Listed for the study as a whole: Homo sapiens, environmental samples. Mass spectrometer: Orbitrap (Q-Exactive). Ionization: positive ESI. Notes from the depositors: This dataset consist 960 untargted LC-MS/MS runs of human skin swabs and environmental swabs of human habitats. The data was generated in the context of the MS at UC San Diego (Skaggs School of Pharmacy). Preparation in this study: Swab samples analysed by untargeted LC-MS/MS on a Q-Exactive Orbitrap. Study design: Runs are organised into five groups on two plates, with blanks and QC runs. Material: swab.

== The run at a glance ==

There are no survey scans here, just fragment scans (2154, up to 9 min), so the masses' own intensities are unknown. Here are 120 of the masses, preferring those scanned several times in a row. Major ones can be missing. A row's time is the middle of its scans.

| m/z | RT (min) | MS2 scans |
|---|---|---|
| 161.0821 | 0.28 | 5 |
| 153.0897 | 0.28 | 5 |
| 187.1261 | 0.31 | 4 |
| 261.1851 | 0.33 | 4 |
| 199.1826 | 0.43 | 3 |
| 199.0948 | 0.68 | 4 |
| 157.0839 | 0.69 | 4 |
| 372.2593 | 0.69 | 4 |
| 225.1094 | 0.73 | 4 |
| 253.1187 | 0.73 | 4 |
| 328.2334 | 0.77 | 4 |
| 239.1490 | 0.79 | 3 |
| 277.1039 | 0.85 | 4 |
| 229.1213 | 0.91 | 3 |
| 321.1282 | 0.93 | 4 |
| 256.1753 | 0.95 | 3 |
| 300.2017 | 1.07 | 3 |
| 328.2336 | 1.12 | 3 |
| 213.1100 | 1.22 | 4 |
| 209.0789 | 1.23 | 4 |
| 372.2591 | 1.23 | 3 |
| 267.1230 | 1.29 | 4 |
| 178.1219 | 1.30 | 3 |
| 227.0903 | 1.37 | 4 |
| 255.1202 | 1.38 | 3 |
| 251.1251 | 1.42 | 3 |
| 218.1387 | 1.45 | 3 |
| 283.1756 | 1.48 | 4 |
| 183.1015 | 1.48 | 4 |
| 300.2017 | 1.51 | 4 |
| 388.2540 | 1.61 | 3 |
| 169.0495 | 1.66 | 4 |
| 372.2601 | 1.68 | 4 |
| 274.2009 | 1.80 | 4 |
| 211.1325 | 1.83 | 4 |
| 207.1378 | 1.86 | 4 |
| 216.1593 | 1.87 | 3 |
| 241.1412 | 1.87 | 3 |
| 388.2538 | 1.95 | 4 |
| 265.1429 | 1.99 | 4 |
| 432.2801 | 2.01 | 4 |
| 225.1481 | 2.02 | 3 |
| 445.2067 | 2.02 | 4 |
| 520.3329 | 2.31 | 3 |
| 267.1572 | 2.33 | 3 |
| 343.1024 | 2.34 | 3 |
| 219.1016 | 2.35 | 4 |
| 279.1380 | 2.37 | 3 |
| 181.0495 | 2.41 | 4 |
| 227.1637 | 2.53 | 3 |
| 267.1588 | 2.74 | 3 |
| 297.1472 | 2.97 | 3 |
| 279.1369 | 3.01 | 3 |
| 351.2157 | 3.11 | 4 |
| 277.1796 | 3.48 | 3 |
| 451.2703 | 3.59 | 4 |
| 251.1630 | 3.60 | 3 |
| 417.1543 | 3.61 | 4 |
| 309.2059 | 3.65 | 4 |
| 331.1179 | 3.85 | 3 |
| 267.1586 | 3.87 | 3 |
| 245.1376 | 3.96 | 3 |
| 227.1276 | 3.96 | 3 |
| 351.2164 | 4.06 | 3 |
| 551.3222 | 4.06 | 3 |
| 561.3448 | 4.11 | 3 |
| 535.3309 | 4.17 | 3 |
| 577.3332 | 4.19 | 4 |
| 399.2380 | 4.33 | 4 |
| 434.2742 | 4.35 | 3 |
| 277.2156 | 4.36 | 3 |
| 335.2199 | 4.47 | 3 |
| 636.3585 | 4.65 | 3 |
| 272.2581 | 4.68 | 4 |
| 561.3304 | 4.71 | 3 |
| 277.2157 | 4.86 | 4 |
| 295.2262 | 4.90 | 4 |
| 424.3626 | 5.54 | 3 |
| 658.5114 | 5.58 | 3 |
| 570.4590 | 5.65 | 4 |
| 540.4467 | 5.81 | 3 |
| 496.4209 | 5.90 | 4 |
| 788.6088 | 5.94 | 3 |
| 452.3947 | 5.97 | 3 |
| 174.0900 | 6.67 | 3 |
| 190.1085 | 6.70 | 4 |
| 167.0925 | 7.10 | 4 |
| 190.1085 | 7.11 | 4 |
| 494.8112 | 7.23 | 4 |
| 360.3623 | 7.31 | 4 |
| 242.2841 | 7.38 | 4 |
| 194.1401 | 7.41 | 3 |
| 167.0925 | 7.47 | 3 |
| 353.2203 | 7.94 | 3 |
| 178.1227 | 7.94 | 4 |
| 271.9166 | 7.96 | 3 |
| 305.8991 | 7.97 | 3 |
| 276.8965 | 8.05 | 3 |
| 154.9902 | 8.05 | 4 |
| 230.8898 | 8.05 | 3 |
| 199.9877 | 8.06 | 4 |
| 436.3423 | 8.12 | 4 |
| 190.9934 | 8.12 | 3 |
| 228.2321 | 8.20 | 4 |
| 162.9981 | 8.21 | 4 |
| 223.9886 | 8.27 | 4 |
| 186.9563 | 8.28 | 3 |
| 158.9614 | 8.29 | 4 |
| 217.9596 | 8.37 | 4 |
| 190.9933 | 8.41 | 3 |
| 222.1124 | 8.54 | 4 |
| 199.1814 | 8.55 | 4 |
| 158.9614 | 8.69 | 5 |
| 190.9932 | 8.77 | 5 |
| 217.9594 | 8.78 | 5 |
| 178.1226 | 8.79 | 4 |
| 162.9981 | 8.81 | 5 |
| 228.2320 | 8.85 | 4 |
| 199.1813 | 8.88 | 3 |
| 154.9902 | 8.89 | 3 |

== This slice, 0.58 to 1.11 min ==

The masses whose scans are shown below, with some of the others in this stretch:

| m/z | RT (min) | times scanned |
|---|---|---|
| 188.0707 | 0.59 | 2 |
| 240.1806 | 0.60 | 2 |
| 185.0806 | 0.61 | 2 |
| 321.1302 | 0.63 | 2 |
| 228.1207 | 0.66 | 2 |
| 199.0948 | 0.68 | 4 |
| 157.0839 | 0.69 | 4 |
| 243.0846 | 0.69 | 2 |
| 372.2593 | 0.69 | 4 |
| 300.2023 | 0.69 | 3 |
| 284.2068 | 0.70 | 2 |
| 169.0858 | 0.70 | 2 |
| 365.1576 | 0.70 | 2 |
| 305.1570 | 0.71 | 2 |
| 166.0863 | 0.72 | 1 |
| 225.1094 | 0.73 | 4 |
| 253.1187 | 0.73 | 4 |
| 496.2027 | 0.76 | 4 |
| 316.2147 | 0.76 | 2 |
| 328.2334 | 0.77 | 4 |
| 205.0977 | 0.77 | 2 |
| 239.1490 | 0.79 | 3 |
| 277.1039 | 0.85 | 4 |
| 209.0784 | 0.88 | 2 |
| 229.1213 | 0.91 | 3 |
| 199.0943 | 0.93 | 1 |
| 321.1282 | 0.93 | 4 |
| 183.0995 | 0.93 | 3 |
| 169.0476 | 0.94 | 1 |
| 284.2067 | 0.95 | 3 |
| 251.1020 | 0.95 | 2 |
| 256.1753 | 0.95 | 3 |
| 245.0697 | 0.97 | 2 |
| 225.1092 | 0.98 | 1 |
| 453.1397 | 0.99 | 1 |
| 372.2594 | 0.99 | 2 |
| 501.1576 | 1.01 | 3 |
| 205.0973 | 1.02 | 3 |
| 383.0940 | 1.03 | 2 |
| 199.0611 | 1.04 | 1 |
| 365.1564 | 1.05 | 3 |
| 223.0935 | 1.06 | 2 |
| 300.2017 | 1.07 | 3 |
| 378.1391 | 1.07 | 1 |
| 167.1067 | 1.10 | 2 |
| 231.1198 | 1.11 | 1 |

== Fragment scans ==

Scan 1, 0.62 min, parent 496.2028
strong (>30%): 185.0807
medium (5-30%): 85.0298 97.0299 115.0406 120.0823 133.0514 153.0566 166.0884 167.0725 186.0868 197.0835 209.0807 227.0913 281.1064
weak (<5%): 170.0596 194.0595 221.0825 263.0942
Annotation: The ion is C20H34NO13+. Class: Organooxygen compounds.
Fragment ions:
  153.0566 C11H7N+•
  167.0725 C12H9N+•
  170.0596 C11H8NO+
  185.0807 C9H13O4+
  194.0595 C13H8NO+
  209.0807 C11H13O4+
  227.0913 C11H15O5+

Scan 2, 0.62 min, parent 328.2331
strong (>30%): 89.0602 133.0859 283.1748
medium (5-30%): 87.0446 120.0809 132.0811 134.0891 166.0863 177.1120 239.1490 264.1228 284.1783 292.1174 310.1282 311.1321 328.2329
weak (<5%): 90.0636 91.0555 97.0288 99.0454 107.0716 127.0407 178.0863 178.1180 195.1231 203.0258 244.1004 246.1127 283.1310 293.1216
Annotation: Ion C14H34NO7+, likely [M+NH4]+ of C14H30O7; structure open. Class: Organooxygen compounds.
Fragment ions:
  87.0446 C4H7O2+
  89.0602 C4H9O2+
  97.0288 C5H5O2+
  133.0859 C6H13O3+
  166.0863 C9H12NO2+
  177.1120 C8H17O4+
  195.1231 C8H19O5+
  239.1490 C10H23O6+ (C4H11NO lost)
  283.1748 C12H27O7+ (C2H7N lost)
  328.2329 C14H34NO7+ precursor
Ranked candidates for C14H30O7 [M+NH4]+:
  CCOCCOCCOCCOCCOCCOCCO 12%
  CCC(O)COCCOCCOCCOCCOCCO 3%
  other 85%

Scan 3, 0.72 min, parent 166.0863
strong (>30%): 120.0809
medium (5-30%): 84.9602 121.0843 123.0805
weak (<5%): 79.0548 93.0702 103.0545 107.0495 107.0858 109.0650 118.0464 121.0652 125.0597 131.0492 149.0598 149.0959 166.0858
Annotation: Level 3: C9H11NO2 | [M+H]+ | Phenylalanine or isomer | c1ccccc1CC(N)C(=O)O. Belongs to Organic acids and derivatives > Carboxylic acids and derivatives.
Fragment ions:
  79.0548 C6H7+ (C3H5NO2 lost)
  93.0702 C7H9+ (C2H3NO2 lost)
  103.0545 C8H7+ (CH5NO2 lost)
  107.0495 C7H7O+ (C2H5NO lost)
  120.0809 C8H10N+ (CH2O2 lost)
  131.0492 C9H7O+ (H2O + NH3 lost)
  149.0598 C9H9O2+ (NH3 lost)
  166.0858 C9H12NO2+ precursor

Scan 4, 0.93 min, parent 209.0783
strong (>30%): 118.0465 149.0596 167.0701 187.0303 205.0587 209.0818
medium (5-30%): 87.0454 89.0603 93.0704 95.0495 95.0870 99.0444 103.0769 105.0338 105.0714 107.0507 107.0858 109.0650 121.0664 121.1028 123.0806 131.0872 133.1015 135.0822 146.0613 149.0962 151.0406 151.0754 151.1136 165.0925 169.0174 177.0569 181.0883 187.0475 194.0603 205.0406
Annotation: Fragments with one fitting formula: 109.0650 C7H9O+, 107.0858 C8H11+, 99.0444 C5H7O2+, 95.0495 C6H7O+, 93.0704 C7H9+, 89.0603 C4H9O2+. No confident formula. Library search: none.

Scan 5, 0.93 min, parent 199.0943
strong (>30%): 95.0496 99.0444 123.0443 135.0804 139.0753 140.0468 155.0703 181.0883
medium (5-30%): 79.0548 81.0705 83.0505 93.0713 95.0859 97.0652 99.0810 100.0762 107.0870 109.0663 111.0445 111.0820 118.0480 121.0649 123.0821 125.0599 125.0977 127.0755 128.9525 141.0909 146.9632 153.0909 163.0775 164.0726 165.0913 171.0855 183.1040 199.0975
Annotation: Fragments with one fitting formula: 127.0755 C7H11O2+, 125.0599 C7H9O2+, 123.0443 C7H7O2+, 99.0810 C6H11O+. No confident formula. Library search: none.

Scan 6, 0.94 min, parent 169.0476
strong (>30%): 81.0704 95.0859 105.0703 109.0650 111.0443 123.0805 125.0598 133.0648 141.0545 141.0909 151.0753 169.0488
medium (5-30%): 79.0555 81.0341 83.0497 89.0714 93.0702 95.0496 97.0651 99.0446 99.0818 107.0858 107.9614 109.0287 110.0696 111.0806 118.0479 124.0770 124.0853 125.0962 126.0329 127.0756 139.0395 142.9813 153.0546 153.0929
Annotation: Fragments with one fitting formula: 99.0446 C5H7O2+, 97.0651 C6H9O+, 89.0714 C3H9N2O+, 83.0497 C5H7O+. No confident formula. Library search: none.

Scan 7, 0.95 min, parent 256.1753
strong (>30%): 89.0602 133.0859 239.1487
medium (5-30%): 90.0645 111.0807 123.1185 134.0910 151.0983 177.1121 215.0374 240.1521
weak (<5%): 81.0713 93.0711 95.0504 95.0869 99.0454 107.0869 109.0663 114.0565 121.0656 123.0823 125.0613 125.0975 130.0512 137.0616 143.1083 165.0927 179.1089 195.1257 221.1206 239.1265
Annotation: Best ion formula, uncertain: C10H26NO6+. This scan alone may not settle the call.
Fragment ions:
  89.0602 C4H9O2+
  111.0807 C7H11O+
  133.0859 C6H13O3+
  177.1121 C8H17O4+
  239.1487 C10H23O6+ (NH3 lost)
Ranked candidates for C10H22O6 [M+NH4]+:
  pentaethylene glycol, OCCOCCOCCOCCOCCO 14%
  other 86%

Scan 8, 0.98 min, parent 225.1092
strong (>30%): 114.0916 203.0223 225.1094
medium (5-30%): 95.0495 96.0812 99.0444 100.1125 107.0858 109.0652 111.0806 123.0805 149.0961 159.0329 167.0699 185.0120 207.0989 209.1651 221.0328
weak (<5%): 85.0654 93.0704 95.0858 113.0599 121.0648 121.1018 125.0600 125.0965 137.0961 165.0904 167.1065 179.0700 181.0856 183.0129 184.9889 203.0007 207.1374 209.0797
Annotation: Best ion formula, uncertain: C10H18NaO4+. This scan alone may not settle the call. Much of the strong signal is not assigned to this ion.

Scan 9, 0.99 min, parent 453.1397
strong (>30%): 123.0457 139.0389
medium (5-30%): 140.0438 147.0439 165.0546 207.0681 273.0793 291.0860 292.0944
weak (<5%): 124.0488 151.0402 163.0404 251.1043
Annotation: Tentatively Catechin 7-O-glucopyranoside, OCC1OC(Oc2cc(O)c3c(c2)OC(c2ccc(O)c(O)c2)C(O)C3)C(O)C(O)C1O or a related isomer (C21H24O11, [M+H]+). Class: Flavonoids.
Fragment ions:
  139.0389 C7H7O3+
  147.0439 C9H7O2+
  165.0546 C9H9O3+
  291.0860 C15H15O6+

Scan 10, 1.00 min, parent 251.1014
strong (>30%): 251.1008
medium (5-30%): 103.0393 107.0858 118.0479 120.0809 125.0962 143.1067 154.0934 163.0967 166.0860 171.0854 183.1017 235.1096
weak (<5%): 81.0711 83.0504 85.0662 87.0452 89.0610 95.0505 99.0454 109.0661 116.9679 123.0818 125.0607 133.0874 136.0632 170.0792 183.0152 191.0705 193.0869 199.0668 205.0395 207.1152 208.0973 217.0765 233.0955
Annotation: Best ion formula, uncertain: C10H16N2NaO4+. This scan alone may not settle the call.
Fragment ions:
  103.0393 C4H7O3+
  107.0858 C8H11+
  120.0809 C8H10N+
  125.0607 C7H9O2+
  143.1067 C8H15O2+
  163.0967 C7H15O4+ (C3HN2Na lost)
  166.0860 C9H12NO2+ (CH4NNaO2 lost)
  170.0792 C6H13NNaO3+ (C4H3NO lost)
  183.1017 C10H15O3+ (HN2NaO lost)
  251.1008 C10H16N2NaO4+ precursor
Ranked candidates for C10H16N2O4 [M+Na]+:
  3-(3,6-dioxo-5-propan-2-ylpiperazin-2-yl)propanoic acid, CC(C)C1NC(=O)C(CCC(=O)O)NC1=O 23%
  other 77%

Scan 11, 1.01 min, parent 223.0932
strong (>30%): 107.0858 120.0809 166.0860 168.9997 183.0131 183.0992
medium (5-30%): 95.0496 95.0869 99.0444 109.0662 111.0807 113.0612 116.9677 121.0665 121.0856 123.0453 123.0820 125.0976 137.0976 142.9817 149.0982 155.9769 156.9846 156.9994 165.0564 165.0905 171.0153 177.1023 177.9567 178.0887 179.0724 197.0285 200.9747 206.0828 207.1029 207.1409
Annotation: Fragments with one fitting formula: 111.0807 C7H11O+, 107.0858 C8H11+, 99.0444 C5H7O2+, 95.0496 C6H7O+. No confident formula. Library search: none.

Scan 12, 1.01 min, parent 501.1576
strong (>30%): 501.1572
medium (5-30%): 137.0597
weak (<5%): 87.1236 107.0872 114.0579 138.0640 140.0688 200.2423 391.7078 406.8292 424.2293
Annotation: Tentatively Kelampayoside A, COc1cc(OC2OC(COC3OCC(O)(CO)C3O)C(O)C(O)C2O)cc(OC)c1OC or a related isomer (C20H30O13, [M+Na]+). This scan alone may not settle the call.
Fragment ions:
  137.0597 C8H9O2+
  501.1572 C20H30NaO13+ precursor
Ranked candidates for C20H30O13 [M+Na]+:
  Kelampayoside A, COc1cc(OC2OC(COC3OCC(O)(CO)C3O)C(O)C(O)C2O)cc(OC)c1OC 13%
  COc1cc(OC2OC(COC3OCC(O)C(O)C3O)C(O)C(O)C2O)cc(OC)c1OC 4%
  other 83%

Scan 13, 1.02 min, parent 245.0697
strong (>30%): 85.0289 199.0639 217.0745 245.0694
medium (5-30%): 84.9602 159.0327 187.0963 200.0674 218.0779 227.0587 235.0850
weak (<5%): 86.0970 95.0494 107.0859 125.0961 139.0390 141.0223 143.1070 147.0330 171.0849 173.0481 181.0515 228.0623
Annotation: Likely metal adduct ion.

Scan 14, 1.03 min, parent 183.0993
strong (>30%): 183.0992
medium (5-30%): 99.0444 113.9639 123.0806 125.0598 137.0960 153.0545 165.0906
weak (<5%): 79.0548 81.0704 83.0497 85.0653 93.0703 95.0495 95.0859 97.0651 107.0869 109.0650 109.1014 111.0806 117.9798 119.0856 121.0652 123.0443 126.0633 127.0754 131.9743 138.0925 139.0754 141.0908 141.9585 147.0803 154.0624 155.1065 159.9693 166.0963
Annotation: Best ion formula, uncertain: C6H11N6O+. This scan alone may not settle the call.

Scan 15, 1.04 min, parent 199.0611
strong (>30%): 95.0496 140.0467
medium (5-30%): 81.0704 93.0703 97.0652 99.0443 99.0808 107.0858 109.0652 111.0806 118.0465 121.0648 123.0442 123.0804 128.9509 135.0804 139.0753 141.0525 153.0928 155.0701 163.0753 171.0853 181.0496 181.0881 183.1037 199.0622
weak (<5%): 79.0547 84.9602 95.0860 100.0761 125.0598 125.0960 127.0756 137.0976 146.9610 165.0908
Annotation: Tentatively Syringic acid, COc1cc(C(=O)O)cc(OC)c1O or a related isomer (C9H10O5, [M+H]+). Class: Benzene and substituted derivatives.
Fragment ions:
  81.0704 C6H9+
  93.0703 C7H9+
  95.0496 C6H7O+
  97.0652 C6H9O+
  99.0443 C5H7O2+
  99.0808 C6H11O+ (C3O4 lost)
  109.0652 C7H9O+ (C2H2O4 lost)
  111.0806 C7H11O+ (C2O4 lost)
  121.0648 C8H9O+ (CH2O4 lost)
  123.0442 C7H7O2+ (C2H4O3 lost)
  127.0756 C7H11O2+ (C2O3 lost)
  140.0467 C7H8O3+•
  155.0701 C8H11O3+ (CO2 lost)
  181.0496 C9H9O4+ (H2O lost)
  199.0622 C9H11O5+ precursor
Ranked candidates for C9H10O5 [M+H]+:
  Syringic acid, COc1cc(C(=O)O)cc(OC)c1O 33%
  3-Hydroxy-4,5-dimethoxybenzoic acid, COc1cc(C(=O)O)cc(O)c1OC 16%
  other 51%

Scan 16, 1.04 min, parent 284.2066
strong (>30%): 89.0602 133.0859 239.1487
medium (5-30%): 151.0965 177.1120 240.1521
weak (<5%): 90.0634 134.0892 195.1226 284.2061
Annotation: Tentatively 3,6,9,12,15-Pentaoxaheptadecan-1-ol, CCOCCOCCOCCOCCOCCO (C12H26O6, [M+NH4]+). Class: Organooxygen compounds.
Fragment ions:
  89.0602 C4H9O2+
  133.0859 C6H13O3+
  151.0965 C6H15O4+
  195.1226 C8H19O5+ (C4H11NO lost)
  239.1487 C10H23O6+ (C2H7N lost)
  284.2061 C12H30NO6+ precursor
Ranked candidates for C12H26O6 [M+NH4]+:
  3,6,9,12,15-Pentaoxaheptadecan-1-ol, CCOCCOCCOCCOCCOCCO 55%
  other 45%

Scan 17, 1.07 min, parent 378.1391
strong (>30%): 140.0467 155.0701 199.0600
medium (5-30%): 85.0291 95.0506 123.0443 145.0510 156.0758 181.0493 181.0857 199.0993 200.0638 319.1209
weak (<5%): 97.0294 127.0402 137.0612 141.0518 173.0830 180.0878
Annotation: [M+NH4]+ of C15H20O10: Glucosyringic acid, COc1cc(C(=O)O)cc(OC)c1OC1OC(CO)C(O)C(O)C1O, or an isomer much like it. Class: Tannins.
Fragment ions:
  85.0291 C4H5O2+
  123.0443 C7H7O2+
  140.0467 C7H8O3+•
  155.0701 C8H11O3+
  181.0493 C9H9O4+
  181.0857 C10H13O3+
  199.0600 C9H11O5+
Ranked candidates for C15H20O10 [M+NH4]+:
  Glucosyringic acid, COc1cc(C(=O)O)cc(OC)c1OC1OC(CO)C(O)C(O)C1O 40%
  Benzoic acid + 1O, 2MeO, O-Hex, COc1cc(C(=O)OC2OC(CO)C(O)C(O)C2O)cc(OC)c1O 12%
  other 48%

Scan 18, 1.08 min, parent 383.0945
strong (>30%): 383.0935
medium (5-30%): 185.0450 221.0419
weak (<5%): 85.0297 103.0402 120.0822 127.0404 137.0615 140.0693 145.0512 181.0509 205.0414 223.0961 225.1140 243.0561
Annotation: Elutes with scan 17, and together they fit one molecule, C15H20O10, as [M+NH4]+ there and [M+Na]+ here. Going by this scan only: [M+Na]+ of C15H20O10; probably Benzoic acid + 1O, 2MeO, O-Hex, COc1cc(C(=O)OC2OC(CO)C(O)C(O)C2O)cc(OC)c1O or a near isomer. Class: Tannins.
Fragment ions:
  185.0450 C8H9O5+
  221.0419 C9H10NaO5+
  223.0961 C12H15O4+
  383.0935 C15H20NaO10+ precursor
Ranked candidates for C15H20O10 [M+Na]+:
  Benzoic acid + 1O, 2MeO, O-Hex, COc1cc(C(=O)OC2OC(CO)C(O)C(O)C2O)cc(OC)c1O 13%
  Glucosyringic acid, COc1cc(C(=O)O)cc(OC)c1OC1OC(CO)C(O)C(O)C1O 4%
  other 83%

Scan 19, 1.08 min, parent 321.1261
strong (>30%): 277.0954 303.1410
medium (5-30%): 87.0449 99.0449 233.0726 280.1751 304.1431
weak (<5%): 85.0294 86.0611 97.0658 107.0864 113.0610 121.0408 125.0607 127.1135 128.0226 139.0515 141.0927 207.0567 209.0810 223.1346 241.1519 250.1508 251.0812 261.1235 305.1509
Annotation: Fragments with one fitting formula: 99.0449 C5H7O2+, 87.0449 C4H7O2+. No confident formula. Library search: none.

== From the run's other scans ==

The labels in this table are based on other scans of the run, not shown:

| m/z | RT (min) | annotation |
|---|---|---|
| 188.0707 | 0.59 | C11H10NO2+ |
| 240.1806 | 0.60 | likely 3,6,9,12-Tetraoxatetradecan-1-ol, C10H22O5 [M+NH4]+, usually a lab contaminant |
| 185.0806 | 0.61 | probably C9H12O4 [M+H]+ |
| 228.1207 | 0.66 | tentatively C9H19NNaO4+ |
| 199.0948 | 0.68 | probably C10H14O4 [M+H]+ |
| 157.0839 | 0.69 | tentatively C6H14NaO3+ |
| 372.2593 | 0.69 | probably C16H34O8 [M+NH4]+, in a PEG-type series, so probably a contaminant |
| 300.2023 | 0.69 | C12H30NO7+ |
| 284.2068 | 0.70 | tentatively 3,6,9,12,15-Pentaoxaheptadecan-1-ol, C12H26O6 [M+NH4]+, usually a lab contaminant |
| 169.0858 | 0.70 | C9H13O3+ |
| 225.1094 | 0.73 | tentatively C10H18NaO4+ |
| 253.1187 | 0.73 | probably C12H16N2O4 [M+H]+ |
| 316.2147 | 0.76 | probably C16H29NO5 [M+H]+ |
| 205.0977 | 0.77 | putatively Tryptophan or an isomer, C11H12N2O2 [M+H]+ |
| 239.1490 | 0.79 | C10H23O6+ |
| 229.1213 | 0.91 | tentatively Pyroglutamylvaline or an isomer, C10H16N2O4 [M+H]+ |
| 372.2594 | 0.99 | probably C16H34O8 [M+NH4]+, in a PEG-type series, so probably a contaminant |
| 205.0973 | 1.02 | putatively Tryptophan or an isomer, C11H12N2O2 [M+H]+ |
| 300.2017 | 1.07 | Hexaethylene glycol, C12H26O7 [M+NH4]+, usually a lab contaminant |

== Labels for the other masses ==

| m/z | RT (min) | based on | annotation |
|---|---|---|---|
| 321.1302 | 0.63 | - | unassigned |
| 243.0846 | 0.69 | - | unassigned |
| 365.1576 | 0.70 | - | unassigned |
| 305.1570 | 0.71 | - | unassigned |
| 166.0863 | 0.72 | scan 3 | tentatively Phenylalanine or an isomer, C9H11NO2 [M+H]+ |
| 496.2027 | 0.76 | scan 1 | C20H34NO13+ |
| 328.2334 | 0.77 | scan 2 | probably C14H30O7 [M+NH4]+, in a PEG-type series, so probably a contaminant |
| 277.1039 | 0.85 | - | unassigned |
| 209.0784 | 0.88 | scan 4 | unassigned |
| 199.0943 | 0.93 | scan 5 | unassigned |
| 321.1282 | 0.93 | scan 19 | unassigned |
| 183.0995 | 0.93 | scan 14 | tentatively C6H11N6O+ |
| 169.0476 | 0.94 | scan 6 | unassigned |
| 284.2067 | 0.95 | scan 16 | tentatively 3,6,9,12,15-Pentaoxaheptadecan-1-ol, C12H26O6 [M+NH4]+, usually a lab contaminant |
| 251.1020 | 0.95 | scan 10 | tentatively C10H16N2NaO4+ |
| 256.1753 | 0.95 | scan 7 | tentatively C10H26NO6+ |
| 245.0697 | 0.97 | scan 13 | probably a metal adduct ion |
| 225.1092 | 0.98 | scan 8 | tentatively C10H18NaO4+ (the spectrum may be mixed) |
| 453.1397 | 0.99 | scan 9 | tentatively Catechin 7-O-glucopyranoside or an isomer, C21H24O11 [M+H]+ |
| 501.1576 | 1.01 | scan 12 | tentatively Kelampayoside A or an isomer, C20H30O13 [M+Na]+ |
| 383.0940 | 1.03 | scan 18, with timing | likely Benzoic acid + 1O, 2MeO, O-Hex or an isomer, C15H20O10 [M+Na]+, though it may just be [M+Na]+ of the molecule that gives 378.1391 (Glucosyringic acid or an isomer) |
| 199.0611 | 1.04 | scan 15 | tentatively Syringic acid or an isomer, C9H10O5 [M+H]+ |
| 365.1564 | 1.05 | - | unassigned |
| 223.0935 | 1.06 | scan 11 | unassigned |
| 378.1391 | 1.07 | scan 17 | Glucosyringic acid or an isomer, C15H20O10 [M+NH4]+ |
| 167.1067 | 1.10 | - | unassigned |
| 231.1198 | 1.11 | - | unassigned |